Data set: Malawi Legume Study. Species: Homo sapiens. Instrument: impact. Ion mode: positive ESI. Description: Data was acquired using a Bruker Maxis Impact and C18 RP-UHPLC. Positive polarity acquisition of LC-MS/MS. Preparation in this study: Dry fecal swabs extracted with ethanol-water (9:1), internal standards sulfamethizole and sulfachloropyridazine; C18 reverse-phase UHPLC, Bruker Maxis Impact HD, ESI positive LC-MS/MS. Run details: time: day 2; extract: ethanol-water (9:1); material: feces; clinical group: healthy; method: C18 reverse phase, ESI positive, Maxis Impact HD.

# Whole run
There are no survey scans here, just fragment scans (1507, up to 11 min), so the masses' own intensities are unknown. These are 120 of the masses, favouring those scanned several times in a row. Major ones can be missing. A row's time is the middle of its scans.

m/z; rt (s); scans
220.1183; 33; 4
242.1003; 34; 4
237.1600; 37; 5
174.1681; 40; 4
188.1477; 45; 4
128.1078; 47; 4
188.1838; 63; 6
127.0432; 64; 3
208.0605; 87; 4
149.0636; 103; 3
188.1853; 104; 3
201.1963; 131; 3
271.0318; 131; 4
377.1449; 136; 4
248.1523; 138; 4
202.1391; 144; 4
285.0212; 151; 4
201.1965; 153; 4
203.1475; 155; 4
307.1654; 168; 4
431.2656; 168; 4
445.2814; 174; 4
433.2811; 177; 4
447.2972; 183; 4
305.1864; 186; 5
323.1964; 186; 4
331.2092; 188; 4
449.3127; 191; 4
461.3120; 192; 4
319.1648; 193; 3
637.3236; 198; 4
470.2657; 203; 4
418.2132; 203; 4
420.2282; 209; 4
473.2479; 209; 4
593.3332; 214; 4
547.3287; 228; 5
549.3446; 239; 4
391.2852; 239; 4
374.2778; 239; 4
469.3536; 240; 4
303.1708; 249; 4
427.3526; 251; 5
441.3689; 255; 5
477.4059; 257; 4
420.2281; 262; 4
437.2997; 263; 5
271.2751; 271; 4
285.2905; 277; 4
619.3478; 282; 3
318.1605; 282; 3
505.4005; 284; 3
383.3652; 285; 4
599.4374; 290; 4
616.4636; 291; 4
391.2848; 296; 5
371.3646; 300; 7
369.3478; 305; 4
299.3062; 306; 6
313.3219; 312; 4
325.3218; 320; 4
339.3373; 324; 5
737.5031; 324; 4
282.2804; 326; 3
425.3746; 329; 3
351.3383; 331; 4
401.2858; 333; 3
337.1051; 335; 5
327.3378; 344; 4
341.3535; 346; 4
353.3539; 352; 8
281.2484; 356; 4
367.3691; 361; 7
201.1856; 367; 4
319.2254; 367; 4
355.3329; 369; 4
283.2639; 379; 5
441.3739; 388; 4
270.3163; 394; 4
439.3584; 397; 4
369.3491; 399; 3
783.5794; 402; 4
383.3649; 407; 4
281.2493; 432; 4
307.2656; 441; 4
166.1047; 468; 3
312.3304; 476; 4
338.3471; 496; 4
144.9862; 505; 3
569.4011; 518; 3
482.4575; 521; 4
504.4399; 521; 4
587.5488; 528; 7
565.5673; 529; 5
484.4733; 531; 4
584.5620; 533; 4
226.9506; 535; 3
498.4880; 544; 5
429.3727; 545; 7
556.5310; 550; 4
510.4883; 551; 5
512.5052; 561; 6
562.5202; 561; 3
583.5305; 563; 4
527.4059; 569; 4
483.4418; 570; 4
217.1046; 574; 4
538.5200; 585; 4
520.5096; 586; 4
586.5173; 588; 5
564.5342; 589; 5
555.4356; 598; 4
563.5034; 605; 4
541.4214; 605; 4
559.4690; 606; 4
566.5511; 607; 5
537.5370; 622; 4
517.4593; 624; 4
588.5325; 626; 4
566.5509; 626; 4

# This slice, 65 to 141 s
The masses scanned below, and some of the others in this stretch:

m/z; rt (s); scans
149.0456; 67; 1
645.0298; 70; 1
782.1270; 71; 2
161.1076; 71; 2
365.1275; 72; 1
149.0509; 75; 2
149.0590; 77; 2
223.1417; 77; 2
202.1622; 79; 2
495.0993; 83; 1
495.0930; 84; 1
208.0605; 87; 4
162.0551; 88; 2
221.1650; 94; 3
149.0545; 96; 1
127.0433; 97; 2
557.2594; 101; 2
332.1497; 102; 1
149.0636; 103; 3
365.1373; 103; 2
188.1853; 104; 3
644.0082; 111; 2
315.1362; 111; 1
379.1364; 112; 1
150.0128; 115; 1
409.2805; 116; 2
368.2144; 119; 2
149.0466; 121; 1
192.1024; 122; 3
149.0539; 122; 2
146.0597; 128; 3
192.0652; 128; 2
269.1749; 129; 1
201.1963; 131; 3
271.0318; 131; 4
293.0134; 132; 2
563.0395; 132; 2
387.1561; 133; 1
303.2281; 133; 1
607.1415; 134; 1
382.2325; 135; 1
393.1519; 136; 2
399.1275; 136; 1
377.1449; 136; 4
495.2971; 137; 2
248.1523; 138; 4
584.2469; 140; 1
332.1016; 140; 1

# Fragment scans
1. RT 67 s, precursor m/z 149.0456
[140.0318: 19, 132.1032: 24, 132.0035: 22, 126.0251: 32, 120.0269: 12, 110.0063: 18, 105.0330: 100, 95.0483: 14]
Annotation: Ion formula probably C6H5N4O+. This scan alone may not settle the call.

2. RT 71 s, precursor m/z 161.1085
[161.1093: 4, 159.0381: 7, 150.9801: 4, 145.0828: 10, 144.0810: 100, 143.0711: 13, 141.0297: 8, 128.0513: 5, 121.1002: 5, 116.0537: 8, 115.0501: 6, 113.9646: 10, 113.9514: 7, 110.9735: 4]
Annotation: Tentatively Tryptamine, NCCc1c[nH]c2ccccc12 (C10H12N2, [M+H]+). This scan alone may not settle the call. Estimated probability 0.63.
Structure candidates for C10H12N2 [M+H]+, most likely first: 0.63 Tryptamine, NCCc1c[nH]c2ccccc12; 0.37 none of these
Assigned peaks: 144.0810: C10H10N+ (loss of NH3); 161.1093: C10H13N2+ (precursor)

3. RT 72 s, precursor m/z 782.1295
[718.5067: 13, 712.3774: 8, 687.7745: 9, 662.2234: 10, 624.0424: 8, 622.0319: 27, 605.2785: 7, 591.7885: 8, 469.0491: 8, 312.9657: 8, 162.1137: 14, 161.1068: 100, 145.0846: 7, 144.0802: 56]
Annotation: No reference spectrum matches. No confident formula. Low-mass fragments fit 162.1137 C7H16NO3+, 161.1068 C10H13N2+, 144.0802 C10H10N+.

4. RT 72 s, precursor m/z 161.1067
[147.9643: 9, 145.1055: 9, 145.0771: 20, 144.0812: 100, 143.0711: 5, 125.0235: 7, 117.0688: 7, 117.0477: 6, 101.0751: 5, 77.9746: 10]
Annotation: Ion C10H13N2+, likely [M+H]+ of C10H12N2; structure open. This scan alone may not settle the call. Estimated probability 0.77.
Structure candidates for C10H12N2 [M+H]+, most likely first: 0.11 Anatabine, C1=CCC(c2cccnc2)NC1; 0.05 Tryptamine, NCCc1c[nH]c2ccccc12; 0.03 (4-methyl-1H-indol-5-yl)methanamine, Cc1c(CN)ccc2[nH]ccc12; 0.81 none of these
Assigned peaks: 144.0812: C10H10N+ (loss of NH3); 145.0771: C9H9N2+ (loss of CH4)

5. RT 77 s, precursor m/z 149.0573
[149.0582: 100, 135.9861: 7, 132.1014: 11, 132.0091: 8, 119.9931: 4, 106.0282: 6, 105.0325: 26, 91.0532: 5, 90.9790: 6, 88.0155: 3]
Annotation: Ion formula probably C7H10NaO2+. This scan alone may not settle the call.

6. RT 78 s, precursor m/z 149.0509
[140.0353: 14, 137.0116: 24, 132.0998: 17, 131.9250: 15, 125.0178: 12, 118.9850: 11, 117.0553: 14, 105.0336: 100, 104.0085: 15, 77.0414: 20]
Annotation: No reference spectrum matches. No confident formula.

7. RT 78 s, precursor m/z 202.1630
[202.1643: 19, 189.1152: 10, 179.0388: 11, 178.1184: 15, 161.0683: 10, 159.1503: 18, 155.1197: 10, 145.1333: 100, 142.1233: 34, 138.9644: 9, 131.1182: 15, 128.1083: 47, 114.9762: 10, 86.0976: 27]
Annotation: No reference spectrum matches. No confident formula.

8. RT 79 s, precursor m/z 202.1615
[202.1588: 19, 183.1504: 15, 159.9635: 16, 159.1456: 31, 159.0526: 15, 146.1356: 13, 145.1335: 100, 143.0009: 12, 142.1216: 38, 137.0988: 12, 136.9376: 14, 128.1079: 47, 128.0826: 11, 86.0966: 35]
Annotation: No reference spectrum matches. No confident formula. Low-mass fragments fit 86.0966 C5H12N+.

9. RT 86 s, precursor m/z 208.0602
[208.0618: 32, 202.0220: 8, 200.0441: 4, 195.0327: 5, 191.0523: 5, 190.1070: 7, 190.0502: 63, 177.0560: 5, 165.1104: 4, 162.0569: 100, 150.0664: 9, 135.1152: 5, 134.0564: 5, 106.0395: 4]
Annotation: Composition C10H10NO4+; not identified further. This scan alone may not settle the call.

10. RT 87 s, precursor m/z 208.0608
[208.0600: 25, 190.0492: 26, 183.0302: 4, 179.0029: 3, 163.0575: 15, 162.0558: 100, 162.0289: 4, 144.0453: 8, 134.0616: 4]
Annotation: Ion C10H10NO4+, likely [M+H]+ of C10H9NO4; structure open. This scan alone may not settle the call. Estimated probability 0.88.
Assigned peaks: 144.0453: C9H6NO+ (loss of CH2O2 + H2O); 162.0558: C9H8NO2+ (loss of CH2O2); 190.0492: C10H8NO3+ (loss of H2O); 208.0600: C10H10NO4+ (precursor)

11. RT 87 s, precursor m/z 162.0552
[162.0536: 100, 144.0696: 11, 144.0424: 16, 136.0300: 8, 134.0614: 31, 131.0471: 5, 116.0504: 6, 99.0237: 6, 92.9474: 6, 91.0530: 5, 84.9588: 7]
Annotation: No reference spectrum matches. No confident formula. Losses from the precursor: CO to 134.0614, CH2O2 to 116.0504. Low-mass fragments fit 116.0504 C8H6N+.

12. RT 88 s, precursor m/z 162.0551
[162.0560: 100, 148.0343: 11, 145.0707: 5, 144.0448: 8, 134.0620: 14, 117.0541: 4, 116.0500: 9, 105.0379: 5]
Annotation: Composition C9H8NO2+; not identified further. This scan alone may not settle the call.

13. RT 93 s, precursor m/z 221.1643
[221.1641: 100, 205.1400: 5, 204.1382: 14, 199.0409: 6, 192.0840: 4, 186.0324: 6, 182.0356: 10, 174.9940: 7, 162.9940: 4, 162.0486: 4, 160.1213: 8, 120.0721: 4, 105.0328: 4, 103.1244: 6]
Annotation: Composition C13H21N2O+; not identified further. This scan alone may not settle the call.

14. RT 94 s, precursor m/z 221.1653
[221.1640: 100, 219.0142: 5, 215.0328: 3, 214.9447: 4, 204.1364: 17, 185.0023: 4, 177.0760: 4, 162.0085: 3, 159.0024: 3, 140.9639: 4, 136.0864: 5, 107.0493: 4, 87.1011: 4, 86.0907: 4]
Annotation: Ion formula probably C13H21N2O+. This scan alone may not settle the call.

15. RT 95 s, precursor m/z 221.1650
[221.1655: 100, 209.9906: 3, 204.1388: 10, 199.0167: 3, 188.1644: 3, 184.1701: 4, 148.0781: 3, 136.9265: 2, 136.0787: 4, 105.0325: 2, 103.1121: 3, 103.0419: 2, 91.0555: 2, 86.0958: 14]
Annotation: Ion C13H21N2O+, likely [M+H]+ of C13H20N2O; structure open.

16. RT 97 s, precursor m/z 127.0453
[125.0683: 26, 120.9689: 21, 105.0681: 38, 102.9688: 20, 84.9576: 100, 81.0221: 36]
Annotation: Reads as inorganic or metal-containing ion. This scan alone may not settle the call. Estimated probability 0.53.

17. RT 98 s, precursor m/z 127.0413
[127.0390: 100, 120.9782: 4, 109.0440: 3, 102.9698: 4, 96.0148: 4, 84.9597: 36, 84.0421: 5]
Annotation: Reads as inorganic or metal-containing ion. Estimated probability 0.80.

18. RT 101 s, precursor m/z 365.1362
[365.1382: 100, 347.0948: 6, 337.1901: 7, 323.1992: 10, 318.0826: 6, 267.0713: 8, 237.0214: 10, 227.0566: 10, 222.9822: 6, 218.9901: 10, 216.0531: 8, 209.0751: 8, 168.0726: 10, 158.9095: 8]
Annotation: Ion formula probably C20H22NaO5+. This ion alone may not settle the call.

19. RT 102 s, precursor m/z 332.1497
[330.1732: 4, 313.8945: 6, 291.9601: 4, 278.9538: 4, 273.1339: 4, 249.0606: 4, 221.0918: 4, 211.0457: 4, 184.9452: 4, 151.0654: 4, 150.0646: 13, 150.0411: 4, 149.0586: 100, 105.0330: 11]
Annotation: Ion formula probably C18H22NO5+. This scan alone may not settle the call.

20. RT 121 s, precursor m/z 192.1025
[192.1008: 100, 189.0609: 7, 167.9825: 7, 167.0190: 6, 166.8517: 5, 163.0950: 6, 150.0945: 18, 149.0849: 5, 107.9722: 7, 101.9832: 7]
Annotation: Ion formula probably C11H14NO2+.

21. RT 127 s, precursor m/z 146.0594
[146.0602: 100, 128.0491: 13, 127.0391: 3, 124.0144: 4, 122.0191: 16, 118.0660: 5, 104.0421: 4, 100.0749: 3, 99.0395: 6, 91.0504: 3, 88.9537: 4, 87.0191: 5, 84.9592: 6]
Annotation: Ion formula probably C9H8NO+. This scan alone may not settle the call.

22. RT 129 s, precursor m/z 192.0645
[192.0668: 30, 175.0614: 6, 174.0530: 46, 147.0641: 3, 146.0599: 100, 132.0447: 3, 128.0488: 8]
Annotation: Tentatively (2-oxo-2,3-dihydro-1H-indol-3-yl)acetic acid, O=C(O)CC1C(O)=Nc2ccccc21 (C10H9NO3, [M+H]+). This scan alone may not settle the call. Estimated probability 0.51.
Structure candidates for C10H9NO3 [M+H]+, most likely first: 0.51 (2-oxo-2,3-dihydro-1H-indol-3-yl)acetic acid, O=C(O)CC1C(O)=Nc2ccccc21; 0.04 5-hydroxyindole-3-acetic acid, O=C(O)Cc1c[nH]c2ccc(O)cc12; 0.45 none of these
Assigned peaks: 128.0488: C9H6N+ (loss of CH2O2 + H2O); 146.0599: C9H8NO+ (loss of CH2O2); 192.0668: C10H10NO3+ (precursor)

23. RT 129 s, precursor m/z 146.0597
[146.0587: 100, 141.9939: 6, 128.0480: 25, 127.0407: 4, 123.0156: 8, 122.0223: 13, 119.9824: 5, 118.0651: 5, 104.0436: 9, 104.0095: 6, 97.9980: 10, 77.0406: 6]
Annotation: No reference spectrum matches. No confident formula. Losses from the precursor: CO to 118.0651. Low-mass fragments fit 118.0651 C8H8N+.

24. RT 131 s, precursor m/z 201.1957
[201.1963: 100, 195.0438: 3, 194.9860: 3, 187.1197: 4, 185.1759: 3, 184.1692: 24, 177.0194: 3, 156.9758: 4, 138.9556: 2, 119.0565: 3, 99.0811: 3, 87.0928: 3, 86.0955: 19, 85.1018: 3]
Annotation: Ion C11H25N2O+, likely [M+H]+ of C11H24N2O; structure open.

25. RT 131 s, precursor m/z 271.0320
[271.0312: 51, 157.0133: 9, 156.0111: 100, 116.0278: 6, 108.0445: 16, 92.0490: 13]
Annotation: sulfamethizole, C9H10N4O2S2, [M+H]+, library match (level 2). SMILES Cc1nnc(NS(=O)(=O)c2ccc(N)cc2)s1. Belongs to Benzene and substituted derivatives.
Assigned peaks: 92.0490: C6H6N+ (*c1ccc(N)cc1); 108.0445: C6H6NO+; 116.0278: C3H6N3S+; 156.0111: C6H6NO2S+ (*S(=O)(=O)c1ccc(N)cc1); 271.0312: C9H11N4O2S2+ (precursor)

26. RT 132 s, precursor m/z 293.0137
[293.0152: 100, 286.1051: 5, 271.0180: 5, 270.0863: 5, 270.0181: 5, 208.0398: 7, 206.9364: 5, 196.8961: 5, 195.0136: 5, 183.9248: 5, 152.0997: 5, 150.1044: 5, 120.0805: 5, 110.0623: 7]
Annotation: Comes out with scan 25, and the two masses fit one molecule, C9H10N4O2S2, as [M+H]+ there and [M+Na]+ here. The ion is then C9H10N4NaO2S2+.

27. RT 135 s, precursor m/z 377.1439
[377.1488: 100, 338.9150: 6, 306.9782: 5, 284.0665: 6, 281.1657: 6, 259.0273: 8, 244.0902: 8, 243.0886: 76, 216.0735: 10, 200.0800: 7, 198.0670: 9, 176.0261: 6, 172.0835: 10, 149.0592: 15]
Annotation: Tentatively Riboflavin, Cc1cc2nc3c(=O)[nH]c(=O)nc-3n(CC(O)C(O)C(O)CO)c2cc1C (C17H20N4O6, [M+H]+). Estimated probability 0.58. Likely class: Pteridines and derivatives.
Structure candidates for C17H20N4O6 [M+H]+, most likely first: 0.58 Riboflavin, Cc1cc2nc3c(=O)[nH]c(=O)nc-3n(CC(O)C(O)C(O)CO)c2cc1C; 0.42 none of these
Assigned peaks: 149.0592: C9H9O2+; 198.0670: C11H8N3O+; 216.0735: C8H12N2O5+•; 243.0886: C12H11N4O2+; 284.0665: C14H10N3O4+; 377.1488: C17H21N4O6+ (precursor)

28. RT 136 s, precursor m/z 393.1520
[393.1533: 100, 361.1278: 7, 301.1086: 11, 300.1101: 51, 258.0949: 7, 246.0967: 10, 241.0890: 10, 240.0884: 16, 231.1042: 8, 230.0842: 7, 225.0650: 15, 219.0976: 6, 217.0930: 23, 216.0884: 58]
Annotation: Tentatively COC(=O)NC(C(=O)OC)C(O)Cc1c(C)nc2n(C)c3nc[nH]c3c(=O)n12 (C16H20N6O6, [M+H]+). Estimated probability 0.69.
Structure candidates for C16H20N6O6 [M+H]+, most likely first: 0.69 COC(=O)NC(C(=O)OC)C(O)Cc1c(C)nc2n(C)c3nc[nH]c3c(=O)n12; 0.31 none of these
Assigned peaks: 216.0884: C10H10N5O+; 246.0967: C10H16NO6+; 258.0949: C9H14N4O5+•; 300.1101: C14H14N5O3+ (loss of C2H7NO3); 361.1278: C15H17N6O5+ (loss of CH4O); 393.1533: C16H21N6O6+ (precursor)

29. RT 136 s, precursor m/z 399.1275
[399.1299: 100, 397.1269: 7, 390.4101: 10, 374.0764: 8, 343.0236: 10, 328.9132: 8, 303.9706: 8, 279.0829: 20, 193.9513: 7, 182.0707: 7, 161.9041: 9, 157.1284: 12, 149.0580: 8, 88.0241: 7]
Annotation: Comes out with scan 27, and the two masses fit one molecule, C17H20N4O6, as [M+H]+ there and [M+Na]+ here. So this ion is probably C17H20N4NaO6+.

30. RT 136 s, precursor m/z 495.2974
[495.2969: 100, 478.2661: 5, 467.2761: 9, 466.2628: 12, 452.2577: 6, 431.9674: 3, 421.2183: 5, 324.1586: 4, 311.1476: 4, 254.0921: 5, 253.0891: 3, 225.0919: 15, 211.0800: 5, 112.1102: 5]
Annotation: Composition C28H39N4O4+; not identified further. This scan alone may not settle the call.

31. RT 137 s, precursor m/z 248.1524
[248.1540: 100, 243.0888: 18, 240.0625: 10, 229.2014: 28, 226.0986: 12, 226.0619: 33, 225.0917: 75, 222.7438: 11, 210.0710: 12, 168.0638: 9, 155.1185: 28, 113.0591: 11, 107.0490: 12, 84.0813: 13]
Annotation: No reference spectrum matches. No confident formula. Low-mass fragments fit 155.1185 C8H15N2O+, 84.0813 C5H10N+.

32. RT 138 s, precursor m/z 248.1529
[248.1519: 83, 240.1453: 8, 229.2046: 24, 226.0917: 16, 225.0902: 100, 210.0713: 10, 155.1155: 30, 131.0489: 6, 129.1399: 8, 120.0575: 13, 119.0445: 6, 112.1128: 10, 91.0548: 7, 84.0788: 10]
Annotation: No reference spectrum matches. No confident formula. Low-mass fragments fit 112.1128 C7H14N+.

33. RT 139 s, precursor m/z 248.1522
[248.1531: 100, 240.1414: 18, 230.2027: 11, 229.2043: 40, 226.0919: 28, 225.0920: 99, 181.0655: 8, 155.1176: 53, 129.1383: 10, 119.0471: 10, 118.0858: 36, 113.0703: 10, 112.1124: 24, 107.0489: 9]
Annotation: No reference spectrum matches. No confident formula. Low-mass fragments fit 129.1383 C7H17N2+, 113.0703 C5H9N2O+, 112.1124 C7H14N+.

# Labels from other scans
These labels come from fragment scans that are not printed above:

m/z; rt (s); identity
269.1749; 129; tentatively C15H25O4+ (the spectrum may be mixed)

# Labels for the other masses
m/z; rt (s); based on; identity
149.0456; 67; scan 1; tentatively C6H5N4O+
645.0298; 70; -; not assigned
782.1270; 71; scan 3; not assigned
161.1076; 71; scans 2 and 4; tentatively Tryptamine, C10H12N2 [M+H]+
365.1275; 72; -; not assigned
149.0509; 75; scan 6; not assigned
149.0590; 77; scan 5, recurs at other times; tentatively C7H10NaO2+ (perhaps background, or a peak's tail)
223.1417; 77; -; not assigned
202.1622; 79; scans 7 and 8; not assigned
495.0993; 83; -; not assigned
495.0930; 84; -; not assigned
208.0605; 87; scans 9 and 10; probably C10H9NO4 [M+H]+
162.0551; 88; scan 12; probably C9H8NO2+
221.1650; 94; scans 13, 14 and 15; probably C13H20N2O [M+H]+
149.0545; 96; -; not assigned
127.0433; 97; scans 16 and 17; probably an inorganic or metal-containing ion
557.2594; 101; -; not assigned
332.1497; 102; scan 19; tentatively C18H22NO5+
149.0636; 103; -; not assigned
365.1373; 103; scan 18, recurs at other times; tentatively C20H22NaO5+ (perhaps background, or a peak's tail)
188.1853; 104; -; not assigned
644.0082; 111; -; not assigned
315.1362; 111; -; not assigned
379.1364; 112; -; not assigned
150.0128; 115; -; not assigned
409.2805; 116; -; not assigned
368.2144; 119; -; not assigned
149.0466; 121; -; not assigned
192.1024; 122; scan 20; tentatively C11H14NO2+
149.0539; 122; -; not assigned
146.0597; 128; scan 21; tentatively C9H8NO+
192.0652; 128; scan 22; tentatively (2-oxo-2,3-dihydro-1H-indol-3-yl)acetic acid, C10H9NO3 [M+H]+
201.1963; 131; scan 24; probably C11H24N2O [M+H]+
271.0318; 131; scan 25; putatively sulfamethizole, C9H10N4O2S2 [M+H]+, often an added standard
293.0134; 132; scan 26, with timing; probably [M+Na]+ of the molecule that gives 271.0318 (putatively sulfamethizole), often an added standard
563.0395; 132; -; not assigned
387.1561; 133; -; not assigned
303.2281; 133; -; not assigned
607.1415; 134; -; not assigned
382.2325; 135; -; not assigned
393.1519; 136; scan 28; tentatively COC(=O)NC(C(=O)OC)C(O)Cc1c(C)nc2n(C)c3nc[nH]c3c(=O)n12, C16H20N6O6 [M+H]+
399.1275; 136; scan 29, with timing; probably [M+Na]+ of the molecule that gives 377.1449 (tentatively Riboflavin)
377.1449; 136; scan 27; tentatively Riboflavin, C17H20N4O6 [M+H]+
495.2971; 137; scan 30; probably C28H39N4O4+
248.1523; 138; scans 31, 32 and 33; not assigned
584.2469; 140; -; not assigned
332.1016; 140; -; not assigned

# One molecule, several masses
- At 131 s, 2 masses probably come from one molecule, putatively sulfamethizole (C9H10N4O2S2), often an added standard: 271.0318 [M+H]+ and 293.0134 [M+Na]+.
- At 136 s, 2 masses probably come from one molecule, tentatively Riboflavin (C17H20N4O6): 377.1449 [M+H]+ and 399.1275 [M+Na]+.